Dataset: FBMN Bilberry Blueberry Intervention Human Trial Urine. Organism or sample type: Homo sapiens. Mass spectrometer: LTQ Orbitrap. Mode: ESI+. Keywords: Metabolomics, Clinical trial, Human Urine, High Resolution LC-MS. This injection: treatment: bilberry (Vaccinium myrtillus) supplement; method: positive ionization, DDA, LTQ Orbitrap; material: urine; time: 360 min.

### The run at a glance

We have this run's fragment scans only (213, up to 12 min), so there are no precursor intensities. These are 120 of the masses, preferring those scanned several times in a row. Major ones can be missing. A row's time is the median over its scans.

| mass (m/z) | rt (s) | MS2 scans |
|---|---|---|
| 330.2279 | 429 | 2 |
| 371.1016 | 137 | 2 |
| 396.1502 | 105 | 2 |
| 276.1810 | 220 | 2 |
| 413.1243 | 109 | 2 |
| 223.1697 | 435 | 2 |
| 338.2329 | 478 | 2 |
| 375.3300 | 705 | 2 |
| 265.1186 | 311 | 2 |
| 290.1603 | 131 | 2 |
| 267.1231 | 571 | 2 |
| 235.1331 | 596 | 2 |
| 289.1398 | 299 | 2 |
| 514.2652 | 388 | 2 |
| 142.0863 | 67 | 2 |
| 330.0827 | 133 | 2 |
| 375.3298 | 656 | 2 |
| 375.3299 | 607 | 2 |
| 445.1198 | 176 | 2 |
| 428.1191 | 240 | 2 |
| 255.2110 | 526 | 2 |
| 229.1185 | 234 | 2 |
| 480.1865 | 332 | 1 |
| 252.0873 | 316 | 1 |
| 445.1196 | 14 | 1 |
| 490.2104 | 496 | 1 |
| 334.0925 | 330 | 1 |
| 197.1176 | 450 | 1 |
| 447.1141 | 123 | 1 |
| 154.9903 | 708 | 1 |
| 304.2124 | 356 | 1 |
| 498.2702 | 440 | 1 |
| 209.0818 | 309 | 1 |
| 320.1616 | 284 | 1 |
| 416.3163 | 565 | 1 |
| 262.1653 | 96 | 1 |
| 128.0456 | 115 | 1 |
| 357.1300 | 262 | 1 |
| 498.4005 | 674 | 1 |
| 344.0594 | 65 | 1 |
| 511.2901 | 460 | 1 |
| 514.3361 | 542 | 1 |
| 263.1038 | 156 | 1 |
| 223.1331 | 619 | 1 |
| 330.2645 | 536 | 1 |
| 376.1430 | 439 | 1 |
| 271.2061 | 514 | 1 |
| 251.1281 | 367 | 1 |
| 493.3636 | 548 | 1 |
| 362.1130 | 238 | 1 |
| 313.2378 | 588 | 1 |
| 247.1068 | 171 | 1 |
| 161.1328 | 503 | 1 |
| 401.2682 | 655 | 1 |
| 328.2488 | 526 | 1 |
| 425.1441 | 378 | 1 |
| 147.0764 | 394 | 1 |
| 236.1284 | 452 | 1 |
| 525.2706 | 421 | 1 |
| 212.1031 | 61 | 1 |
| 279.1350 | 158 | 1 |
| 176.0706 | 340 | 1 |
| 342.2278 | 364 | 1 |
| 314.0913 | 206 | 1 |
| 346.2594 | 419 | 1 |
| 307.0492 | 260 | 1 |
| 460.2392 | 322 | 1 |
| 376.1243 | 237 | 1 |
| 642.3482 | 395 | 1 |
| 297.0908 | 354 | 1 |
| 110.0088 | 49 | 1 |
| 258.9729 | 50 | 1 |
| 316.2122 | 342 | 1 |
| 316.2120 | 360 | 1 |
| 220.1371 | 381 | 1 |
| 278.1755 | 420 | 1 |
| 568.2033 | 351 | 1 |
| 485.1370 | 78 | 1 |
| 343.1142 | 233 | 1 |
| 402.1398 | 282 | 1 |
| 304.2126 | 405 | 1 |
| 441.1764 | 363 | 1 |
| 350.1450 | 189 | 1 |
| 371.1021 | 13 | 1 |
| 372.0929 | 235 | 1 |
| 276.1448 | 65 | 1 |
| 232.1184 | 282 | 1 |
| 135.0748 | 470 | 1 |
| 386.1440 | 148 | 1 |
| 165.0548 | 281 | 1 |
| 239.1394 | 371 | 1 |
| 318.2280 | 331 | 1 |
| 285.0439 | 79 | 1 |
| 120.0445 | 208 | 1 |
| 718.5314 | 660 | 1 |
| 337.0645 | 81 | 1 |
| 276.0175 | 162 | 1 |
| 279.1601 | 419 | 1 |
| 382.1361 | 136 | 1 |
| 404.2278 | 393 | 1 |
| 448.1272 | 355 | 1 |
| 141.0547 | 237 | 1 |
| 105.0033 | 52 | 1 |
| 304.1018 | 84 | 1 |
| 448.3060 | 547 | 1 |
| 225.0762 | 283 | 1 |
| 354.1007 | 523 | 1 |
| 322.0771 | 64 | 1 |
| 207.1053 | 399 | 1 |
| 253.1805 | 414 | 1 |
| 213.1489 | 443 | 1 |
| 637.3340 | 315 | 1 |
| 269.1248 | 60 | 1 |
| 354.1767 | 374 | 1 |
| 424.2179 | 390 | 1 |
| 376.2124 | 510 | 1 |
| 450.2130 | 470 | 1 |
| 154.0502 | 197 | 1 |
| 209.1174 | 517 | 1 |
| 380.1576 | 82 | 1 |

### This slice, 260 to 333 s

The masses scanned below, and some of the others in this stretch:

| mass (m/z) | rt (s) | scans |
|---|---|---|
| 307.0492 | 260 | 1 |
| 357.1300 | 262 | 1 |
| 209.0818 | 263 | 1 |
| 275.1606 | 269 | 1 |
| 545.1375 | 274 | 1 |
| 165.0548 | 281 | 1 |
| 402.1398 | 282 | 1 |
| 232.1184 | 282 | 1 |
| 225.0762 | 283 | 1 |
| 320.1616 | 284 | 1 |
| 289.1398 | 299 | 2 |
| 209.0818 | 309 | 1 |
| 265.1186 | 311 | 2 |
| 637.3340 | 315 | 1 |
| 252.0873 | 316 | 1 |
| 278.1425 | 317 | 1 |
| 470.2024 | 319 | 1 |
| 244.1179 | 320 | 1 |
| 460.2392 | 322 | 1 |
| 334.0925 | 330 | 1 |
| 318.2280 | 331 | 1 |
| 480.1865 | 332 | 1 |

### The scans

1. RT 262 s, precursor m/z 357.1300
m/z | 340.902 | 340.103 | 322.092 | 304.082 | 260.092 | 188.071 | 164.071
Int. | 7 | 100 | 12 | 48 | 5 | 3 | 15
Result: Tentative composition C15H21N2O8+. This scan alone may not settle the call.
Fragment ions:
340.103 C15H18NO8+
322.092 C15H16NO7+
260.092 C14H14NO4+
164.071 C9H10NO2+

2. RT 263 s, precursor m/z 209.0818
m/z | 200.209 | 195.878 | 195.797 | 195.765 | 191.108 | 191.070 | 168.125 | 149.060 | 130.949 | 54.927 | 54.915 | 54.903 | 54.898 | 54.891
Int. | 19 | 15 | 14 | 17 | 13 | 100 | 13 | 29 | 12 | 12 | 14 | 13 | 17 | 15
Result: Mass differences fit H2O to 191.070, C2H4O2 to 149.060.

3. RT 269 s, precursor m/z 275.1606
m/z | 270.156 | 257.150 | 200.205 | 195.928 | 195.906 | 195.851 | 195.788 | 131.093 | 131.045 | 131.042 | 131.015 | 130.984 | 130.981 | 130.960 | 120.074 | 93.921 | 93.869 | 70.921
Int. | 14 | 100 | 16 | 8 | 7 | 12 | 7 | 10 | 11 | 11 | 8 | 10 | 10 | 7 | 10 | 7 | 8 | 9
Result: Likely formula C12H22N2O5 ([M+H]+, ion C12H23N2O5+). This scan alone may not settle the call.
Fragment ions:
257.150 C12H21N2O4+
131.045 C4H7N2O3+

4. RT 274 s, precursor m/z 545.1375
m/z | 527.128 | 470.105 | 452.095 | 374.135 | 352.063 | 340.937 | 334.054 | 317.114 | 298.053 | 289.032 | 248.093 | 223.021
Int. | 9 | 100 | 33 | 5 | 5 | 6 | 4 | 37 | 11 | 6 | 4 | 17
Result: Likely formula C21H28N4O9S2 ([M+H]+, ion C21H29N4O9S2+).

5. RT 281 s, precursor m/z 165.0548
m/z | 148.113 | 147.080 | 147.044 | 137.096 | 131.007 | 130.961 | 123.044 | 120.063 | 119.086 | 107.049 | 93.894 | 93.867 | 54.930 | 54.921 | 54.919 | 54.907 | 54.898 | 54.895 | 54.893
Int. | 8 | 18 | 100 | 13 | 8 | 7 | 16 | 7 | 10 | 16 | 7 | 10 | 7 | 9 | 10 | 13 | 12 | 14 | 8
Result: The ion is C9H9O3+.
Fragment ions:
147.044 C9H7O2+
123.044 C7H7O2+
107.049 C7H7O+

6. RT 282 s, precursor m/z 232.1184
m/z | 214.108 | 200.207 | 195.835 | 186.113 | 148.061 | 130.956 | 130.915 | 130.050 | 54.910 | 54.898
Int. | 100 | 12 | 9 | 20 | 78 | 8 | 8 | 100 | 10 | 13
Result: Likely formula C10H17NO5 ([M+H]+, ion C10H18NO5+).
Fragment ions:
214.108 C10H16NO4+
186.113 C9H16NO3+
148.061 C5H10NO4+
130.050 C5H8NO3+

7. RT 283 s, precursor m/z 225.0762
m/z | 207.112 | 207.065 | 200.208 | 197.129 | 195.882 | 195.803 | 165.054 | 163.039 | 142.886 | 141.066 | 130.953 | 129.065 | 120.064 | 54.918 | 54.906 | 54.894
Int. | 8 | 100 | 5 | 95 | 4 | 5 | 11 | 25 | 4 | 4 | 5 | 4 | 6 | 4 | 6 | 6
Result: Mass differences fit H2O to 207.065, C2H4O2 to 165.054.

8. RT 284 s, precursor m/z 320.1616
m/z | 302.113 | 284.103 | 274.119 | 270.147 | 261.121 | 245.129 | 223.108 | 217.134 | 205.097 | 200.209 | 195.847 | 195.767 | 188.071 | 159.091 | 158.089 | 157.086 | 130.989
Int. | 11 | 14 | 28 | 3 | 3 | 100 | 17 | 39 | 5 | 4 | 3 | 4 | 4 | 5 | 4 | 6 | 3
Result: Mass differences fit C2H6O to 274.119, C2H5NO2 to 245.129.

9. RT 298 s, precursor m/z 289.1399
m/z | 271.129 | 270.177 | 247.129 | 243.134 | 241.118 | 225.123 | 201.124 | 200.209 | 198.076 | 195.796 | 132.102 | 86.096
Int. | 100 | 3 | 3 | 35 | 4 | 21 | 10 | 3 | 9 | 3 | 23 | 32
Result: Likely formula C12H20N2O6 ([M+H]+, ion C12H21N2O6+).
Fragment ions:
271.129 C12H19N2O5+
243.134 C11H19N2O4+
241.118 C11H17N2O4+
225.123 C11H17N2O3+
198.076 C9H12NO4+
132.102 C6H14NO2+
86.096 C5H12N+

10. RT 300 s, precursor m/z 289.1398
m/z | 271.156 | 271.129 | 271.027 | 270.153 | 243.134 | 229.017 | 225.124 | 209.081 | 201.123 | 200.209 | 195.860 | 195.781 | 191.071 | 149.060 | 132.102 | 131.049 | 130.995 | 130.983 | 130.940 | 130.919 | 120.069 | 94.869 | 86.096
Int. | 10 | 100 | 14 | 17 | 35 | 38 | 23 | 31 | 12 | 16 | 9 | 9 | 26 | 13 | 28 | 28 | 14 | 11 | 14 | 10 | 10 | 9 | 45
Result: Likely formula C12H20N2O6 ([M+H]+, ion C12H21N2O6+). This scan alone may not settle the call.
Fragment ions:
271.129 C12H19N2O5+
243.134 C11H19N2O4+
209.081 C11H13O4+
201.123 C9H17N2O3+
191.071 C11H11O3+
149.060 C9H9O2+
132.102 C6H14NO2+
131.049 C9H7O+
86.096 C5H12N+

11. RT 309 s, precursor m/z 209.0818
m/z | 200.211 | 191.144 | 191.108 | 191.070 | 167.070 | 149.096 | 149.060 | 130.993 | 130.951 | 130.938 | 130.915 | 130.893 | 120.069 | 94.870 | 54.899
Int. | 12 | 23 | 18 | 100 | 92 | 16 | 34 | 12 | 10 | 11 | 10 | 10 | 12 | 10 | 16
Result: Mass differences fit H2O to 191.070, C2H2O to 167.070, C2H4O2 to 149.060.

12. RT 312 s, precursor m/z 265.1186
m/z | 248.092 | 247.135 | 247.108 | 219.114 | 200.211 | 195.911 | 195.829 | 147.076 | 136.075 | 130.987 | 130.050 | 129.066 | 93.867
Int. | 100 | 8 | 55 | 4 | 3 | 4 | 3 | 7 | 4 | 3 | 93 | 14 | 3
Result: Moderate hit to Phenylacetylglutamine, NC(=O)CCC(NC(=O)Cc1ccccc1)C(=O)O; C13H16N2O4 as [M+H]+. The formula is firmer than the structure.
Fragment ions:
248.092 C13H14NO4+
247.108 C13H15N2O3+
147.076 C5H11N2O3+
136.075 C8H10NO+
130.050 C5H8NO3+
129.066 C5H9N2O2+

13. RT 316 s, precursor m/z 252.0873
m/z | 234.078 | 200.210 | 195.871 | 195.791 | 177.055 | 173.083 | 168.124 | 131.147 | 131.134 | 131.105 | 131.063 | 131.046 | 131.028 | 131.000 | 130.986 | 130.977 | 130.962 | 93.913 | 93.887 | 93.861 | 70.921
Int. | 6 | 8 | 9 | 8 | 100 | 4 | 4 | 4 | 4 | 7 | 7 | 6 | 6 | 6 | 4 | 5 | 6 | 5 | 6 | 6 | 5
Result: Tentative composition C12H14NO5+. This scan alone may not settle the call.
Fragment ions:
177.055 C10H9O3+

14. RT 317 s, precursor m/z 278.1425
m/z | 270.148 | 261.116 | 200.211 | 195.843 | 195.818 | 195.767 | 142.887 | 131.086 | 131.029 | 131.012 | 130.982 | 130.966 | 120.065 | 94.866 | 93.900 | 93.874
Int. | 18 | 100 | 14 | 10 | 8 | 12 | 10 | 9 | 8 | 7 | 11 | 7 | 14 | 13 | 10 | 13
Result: Mass differences fit NH3 to 261.116.

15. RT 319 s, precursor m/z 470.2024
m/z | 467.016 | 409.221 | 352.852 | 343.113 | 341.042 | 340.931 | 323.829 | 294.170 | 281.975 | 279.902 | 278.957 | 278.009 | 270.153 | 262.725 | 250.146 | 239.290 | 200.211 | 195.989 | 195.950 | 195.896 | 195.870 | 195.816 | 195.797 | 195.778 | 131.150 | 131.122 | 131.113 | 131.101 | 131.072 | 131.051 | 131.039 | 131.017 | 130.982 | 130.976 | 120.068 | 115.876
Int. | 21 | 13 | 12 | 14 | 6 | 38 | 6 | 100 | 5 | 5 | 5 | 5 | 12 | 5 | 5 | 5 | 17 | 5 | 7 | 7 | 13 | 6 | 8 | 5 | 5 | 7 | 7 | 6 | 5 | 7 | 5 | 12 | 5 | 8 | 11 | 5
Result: Tentative composition C22H32NO10+. This scan alone may not settle the call. Some main peaks are unassigned, so the spectrum may be mixed.

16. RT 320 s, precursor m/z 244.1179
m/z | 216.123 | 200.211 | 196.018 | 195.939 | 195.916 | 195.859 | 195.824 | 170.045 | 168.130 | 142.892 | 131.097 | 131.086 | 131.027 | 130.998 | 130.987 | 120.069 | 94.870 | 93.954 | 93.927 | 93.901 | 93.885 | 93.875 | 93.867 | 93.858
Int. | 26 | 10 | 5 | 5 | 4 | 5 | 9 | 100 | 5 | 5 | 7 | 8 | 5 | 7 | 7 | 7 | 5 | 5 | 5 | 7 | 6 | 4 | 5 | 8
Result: Tentative composition C11H18NO5+.
Fragment ions:
216.123 C10H18NO4+
170.045 C7H8NO4+
131.086 C10H11+
130.998 C4H3O5+

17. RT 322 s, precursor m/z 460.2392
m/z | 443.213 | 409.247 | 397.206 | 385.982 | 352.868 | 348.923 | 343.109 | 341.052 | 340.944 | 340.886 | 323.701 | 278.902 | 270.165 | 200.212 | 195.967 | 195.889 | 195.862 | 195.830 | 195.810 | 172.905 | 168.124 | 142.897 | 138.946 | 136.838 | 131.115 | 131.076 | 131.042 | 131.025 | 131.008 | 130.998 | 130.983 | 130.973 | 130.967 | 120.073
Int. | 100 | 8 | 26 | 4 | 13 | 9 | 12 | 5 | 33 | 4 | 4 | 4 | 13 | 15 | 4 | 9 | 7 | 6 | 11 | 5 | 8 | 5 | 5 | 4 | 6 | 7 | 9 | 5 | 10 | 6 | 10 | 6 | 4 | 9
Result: Mass differences fit NH3 to 443.213.

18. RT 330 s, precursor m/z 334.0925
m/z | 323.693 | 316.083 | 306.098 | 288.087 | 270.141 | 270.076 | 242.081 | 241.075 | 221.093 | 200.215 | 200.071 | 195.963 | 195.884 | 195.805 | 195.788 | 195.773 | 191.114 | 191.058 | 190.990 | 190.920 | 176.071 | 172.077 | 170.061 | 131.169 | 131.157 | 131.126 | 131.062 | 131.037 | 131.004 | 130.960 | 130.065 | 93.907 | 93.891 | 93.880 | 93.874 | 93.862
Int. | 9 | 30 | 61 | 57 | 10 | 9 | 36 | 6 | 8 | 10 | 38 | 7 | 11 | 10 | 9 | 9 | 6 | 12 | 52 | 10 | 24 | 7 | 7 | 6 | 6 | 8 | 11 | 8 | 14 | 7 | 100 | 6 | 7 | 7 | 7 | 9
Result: Mass differences fit CO to 306.098, CH2O2 to 288.087.

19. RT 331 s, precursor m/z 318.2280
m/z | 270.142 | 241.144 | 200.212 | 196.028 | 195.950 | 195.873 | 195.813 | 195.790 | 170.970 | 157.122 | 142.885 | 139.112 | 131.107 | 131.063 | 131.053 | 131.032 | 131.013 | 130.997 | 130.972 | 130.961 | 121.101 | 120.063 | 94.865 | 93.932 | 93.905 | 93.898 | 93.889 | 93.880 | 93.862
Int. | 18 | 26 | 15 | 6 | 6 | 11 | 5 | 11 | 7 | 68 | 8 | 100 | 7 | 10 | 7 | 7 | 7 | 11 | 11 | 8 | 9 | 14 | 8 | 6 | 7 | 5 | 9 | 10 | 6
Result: Ranked ion formulas (unconfirmed): C16H32NO5+, score 0.21.

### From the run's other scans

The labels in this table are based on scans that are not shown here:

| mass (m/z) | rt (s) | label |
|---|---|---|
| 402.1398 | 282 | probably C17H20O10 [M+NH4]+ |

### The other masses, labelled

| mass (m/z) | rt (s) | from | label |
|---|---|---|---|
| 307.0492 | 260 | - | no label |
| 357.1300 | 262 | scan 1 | tentatively C15H21N2O8+ |
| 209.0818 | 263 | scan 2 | no label |
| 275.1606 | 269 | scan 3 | probably C12H22N2O5 [M+H]+ |
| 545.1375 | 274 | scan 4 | probably C21H28N4O9S2 [M+H]+ |
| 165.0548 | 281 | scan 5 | C9H9O3+ |
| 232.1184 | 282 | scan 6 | probably C10H17NO5 [M+H]+ |
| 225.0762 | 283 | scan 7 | no label |
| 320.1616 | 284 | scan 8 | no label |
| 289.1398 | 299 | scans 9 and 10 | probably C12H20N2O6 [M+H]+ |
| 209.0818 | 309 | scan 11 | no label |
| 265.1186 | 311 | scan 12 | tentatively Phenylacetylglutamine or an isomer, C13H16N2O4 [M+H]+ |
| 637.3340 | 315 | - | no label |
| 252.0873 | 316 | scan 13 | tentatively C12H14NO5+ |
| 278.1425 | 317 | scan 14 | no label |
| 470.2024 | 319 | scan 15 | tentatively C22H32NO10+ (the spectrum may be mixed) |
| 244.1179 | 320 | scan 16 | tentatively C11H18NO5+ |
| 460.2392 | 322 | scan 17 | no label |
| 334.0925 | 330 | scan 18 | no label |
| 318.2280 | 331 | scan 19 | no label |
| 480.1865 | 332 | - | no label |